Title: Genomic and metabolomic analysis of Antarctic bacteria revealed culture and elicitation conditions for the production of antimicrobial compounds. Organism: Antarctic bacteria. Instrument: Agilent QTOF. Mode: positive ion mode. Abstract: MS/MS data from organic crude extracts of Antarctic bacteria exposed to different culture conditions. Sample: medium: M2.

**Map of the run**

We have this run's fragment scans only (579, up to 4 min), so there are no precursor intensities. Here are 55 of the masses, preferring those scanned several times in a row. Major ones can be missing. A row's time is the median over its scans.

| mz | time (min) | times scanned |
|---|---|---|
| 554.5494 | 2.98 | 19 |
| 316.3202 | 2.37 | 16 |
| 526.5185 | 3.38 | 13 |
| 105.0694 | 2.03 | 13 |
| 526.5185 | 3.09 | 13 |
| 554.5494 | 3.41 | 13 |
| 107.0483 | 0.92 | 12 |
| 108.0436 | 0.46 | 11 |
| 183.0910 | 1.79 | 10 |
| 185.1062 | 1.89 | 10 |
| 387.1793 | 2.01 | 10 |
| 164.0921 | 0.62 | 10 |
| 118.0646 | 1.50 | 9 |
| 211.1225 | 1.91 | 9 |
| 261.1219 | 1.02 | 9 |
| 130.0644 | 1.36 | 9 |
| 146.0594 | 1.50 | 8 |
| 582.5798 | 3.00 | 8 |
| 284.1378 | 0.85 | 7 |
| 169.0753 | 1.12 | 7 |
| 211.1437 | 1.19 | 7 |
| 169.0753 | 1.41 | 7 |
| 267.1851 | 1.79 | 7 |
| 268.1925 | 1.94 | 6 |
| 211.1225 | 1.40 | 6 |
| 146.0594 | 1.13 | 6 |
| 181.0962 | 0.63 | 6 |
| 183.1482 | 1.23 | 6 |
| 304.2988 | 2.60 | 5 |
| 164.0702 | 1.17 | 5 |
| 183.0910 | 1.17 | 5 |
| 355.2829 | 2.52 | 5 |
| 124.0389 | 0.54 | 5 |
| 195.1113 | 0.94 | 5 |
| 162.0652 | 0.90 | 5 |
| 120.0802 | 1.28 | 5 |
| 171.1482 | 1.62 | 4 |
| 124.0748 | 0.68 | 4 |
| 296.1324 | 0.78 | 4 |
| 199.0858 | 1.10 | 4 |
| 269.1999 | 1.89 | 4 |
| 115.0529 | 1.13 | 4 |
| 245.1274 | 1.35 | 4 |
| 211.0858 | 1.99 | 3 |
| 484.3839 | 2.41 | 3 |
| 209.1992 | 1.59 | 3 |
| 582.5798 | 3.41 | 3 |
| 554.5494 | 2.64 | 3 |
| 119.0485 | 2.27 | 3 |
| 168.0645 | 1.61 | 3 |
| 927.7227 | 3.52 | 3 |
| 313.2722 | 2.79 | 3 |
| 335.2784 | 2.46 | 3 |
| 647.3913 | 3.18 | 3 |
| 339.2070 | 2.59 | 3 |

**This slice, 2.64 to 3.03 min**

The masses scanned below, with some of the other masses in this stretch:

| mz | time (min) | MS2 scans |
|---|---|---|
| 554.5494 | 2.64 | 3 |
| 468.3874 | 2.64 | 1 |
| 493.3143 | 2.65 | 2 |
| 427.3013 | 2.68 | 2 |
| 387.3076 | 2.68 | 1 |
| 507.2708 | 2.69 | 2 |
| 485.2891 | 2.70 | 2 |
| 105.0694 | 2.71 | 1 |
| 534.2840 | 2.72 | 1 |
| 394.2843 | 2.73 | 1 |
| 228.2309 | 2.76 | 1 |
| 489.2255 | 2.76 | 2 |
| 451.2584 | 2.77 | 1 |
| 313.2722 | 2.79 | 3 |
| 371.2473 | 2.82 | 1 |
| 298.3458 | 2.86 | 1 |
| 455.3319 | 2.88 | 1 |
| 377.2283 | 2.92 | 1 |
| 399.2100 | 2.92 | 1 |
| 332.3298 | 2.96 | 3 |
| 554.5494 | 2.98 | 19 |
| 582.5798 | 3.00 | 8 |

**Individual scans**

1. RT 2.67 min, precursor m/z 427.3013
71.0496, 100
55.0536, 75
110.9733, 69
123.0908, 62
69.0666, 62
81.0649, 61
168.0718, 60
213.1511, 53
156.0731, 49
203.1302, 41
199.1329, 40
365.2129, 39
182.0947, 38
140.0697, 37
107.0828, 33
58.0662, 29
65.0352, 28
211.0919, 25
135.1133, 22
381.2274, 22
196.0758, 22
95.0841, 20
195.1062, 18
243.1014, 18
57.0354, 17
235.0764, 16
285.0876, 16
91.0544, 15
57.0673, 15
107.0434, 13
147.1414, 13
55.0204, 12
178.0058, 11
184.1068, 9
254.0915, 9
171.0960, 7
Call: Low-mass fragments fit 91.0544 C7H7+, 58.0662 C3H8N+, 55.0536 C4H7+. No formula scored well. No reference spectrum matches.

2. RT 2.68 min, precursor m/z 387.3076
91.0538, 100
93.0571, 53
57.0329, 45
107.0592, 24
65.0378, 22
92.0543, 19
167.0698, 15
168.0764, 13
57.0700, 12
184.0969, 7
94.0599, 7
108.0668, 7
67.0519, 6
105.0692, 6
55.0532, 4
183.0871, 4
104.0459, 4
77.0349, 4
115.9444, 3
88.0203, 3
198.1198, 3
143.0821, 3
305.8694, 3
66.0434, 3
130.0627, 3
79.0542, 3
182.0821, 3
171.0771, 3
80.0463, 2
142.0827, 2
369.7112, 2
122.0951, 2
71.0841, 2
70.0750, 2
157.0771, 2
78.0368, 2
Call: Ion formula probably C22H43O5+.
Fragment ions: 57.0329 C3H5O+; 57.0700 C4H9+; 65.0378 C5H5+; 91.0538 C7H7+; 105.0692 C8H9+; 167.0698 C9H11O3+

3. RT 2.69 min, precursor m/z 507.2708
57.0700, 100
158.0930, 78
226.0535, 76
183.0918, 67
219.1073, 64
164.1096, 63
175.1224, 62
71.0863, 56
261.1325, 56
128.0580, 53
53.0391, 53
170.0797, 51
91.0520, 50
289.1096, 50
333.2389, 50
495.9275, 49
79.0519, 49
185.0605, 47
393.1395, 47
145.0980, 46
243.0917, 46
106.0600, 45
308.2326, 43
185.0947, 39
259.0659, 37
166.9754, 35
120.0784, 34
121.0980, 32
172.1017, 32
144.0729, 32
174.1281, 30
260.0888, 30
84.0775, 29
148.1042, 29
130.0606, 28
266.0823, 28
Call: Low-mass fragments fit 71.0863 C5H11+, 57.0700 C4H9+, 53.0391 C4H5+. No formula scored well. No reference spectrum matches.

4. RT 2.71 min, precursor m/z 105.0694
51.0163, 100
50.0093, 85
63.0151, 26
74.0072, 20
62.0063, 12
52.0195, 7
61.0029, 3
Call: Ion formula C8H9+; adduct and structure open. Much of the strong signal is not assigned to this ion.

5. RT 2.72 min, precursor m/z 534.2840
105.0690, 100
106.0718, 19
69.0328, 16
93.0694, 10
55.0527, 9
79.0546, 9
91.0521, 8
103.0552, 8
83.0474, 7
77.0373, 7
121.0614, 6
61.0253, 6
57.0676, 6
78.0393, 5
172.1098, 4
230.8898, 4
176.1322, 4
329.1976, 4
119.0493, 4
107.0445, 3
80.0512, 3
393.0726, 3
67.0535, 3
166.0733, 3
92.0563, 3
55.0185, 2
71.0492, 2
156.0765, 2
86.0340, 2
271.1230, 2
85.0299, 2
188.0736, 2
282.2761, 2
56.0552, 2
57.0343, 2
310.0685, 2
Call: Low-mass fragments fit 79.0546 C6H7+, 55.0527 C4H7+. No formula scored well. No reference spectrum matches.

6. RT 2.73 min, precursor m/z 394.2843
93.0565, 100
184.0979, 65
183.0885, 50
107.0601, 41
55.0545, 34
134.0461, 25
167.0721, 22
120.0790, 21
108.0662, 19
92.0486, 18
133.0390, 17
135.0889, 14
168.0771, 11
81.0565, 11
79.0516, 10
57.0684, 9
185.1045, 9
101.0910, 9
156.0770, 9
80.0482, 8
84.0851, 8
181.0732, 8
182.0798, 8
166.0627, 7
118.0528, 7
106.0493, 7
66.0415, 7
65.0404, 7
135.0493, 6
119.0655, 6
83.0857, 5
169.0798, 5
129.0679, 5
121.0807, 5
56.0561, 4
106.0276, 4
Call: Low-mass fragments fit 106.0493 C3H8NO3+, 83.0857 C6H11+, 57.0684 C4H9+, 55.0545 C4H7+. No formula scored well. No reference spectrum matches.

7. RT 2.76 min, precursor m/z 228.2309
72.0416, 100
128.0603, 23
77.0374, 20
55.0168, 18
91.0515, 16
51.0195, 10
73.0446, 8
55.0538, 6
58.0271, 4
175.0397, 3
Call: Ion formula C14H30NO+; adduct and structure open. A better scan would help confirm this. Much of the strong signal is not assigned to this ion.

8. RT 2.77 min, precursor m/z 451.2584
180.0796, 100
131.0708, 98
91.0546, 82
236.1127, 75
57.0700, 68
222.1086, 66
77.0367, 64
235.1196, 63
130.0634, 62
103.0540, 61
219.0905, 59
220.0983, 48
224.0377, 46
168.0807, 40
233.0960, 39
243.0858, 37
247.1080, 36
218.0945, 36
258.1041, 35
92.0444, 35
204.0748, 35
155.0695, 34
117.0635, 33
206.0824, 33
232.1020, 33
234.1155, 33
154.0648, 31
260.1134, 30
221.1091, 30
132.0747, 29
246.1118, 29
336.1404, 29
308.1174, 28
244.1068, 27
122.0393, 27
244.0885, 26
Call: Low-mass fragments fit 103.0540 C8H7+, 91.0546 C7H7+, 57.0700 C4H9+. No formula scored well. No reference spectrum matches.

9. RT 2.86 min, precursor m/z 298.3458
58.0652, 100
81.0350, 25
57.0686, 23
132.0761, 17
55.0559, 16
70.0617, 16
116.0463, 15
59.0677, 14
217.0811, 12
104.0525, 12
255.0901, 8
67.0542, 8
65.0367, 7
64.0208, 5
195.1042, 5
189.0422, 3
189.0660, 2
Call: Ion formula C20H44N+; adduct and structure open. Much of the strong signal is not assigned to this ion.

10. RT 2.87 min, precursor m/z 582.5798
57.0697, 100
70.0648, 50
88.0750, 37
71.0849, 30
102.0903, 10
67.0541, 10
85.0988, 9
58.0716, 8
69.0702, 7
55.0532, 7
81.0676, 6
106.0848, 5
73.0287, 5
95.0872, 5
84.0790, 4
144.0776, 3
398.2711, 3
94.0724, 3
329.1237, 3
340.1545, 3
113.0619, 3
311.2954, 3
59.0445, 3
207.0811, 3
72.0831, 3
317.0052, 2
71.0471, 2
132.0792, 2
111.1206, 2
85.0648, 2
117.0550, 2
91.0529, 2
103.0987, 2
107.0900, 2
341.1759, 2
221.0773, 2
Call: Ranked ion formulas (unconfirmed): C37H76NO3+ 0.76. Top candidate: [M+H]+ of C37H75NO3. Assuming C37H76NO3+: fragments: 106.0848 C4H12NO2+, 102.0903 C5H12NO+, 88.0750 C4H10NO+, 73.0287 C3H5O2+, 71.0849 C5H11+, 70.0648 C4H8N+, 69.0702 C5H9+, 67.0541 C5H7+, 57.0697 C4H9+, 55.0532 C4H7+. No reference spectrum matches.

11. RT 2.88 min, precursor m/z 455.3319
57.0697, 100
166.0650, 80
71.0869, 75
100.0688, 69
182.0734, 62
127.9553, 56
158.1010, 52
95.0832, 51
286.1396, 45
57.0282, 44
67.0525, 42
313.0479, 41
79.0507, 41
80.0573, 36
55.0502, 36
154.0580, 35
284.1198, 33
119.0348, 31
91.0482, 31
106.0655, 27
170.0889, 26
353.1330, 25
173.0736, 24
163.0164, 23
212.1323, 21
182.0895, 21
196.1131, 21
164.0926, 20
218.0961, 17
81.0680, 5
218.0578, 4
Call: Low-mass fragments fit 106.0655 C7H8N+, 71.0869 C5H11+, 57.0697 C4H9+. No formula scored well. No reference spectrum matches.

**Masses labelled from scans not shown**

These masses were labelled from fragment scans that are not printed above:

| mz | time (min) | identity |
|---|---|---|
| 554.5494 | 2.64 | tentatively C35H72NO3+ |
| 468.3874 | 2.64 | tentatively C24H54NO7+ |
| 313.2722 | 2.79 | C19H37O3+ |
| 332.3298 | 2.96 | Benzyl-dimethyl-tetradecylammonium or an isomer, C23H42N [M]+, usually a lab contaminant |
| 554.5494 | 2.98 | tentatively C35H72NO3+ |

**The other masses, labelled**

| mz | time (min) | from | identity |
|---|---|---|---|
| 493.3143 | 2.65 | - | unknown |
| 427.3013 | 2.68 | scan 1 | unknown |
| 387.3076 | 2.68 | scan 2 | tentatively C22H43O5+ |
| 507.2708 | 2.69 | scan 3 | unknown |
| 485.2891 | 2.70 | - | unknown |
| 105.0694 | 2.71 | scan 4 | probably C8H9+ (the spectrum may be mixed) |
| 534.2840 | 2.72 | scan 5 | unknown |
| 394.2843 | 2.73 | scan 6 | unknown |
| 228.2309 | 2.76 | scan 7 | probably C14H30NO+ (the spectrum may be mixed) |
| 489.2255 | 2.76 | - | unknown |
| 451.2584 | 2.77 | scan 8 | unknown |
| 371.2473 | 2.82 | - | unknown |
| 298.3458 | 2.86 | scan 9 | probably C20H44N+ (the spectrum may be mixed) |
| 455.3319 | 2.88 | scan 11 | unknown |
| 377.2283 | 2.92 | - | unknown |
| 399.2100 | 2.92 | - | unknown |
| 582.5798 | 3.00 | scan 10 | unknown |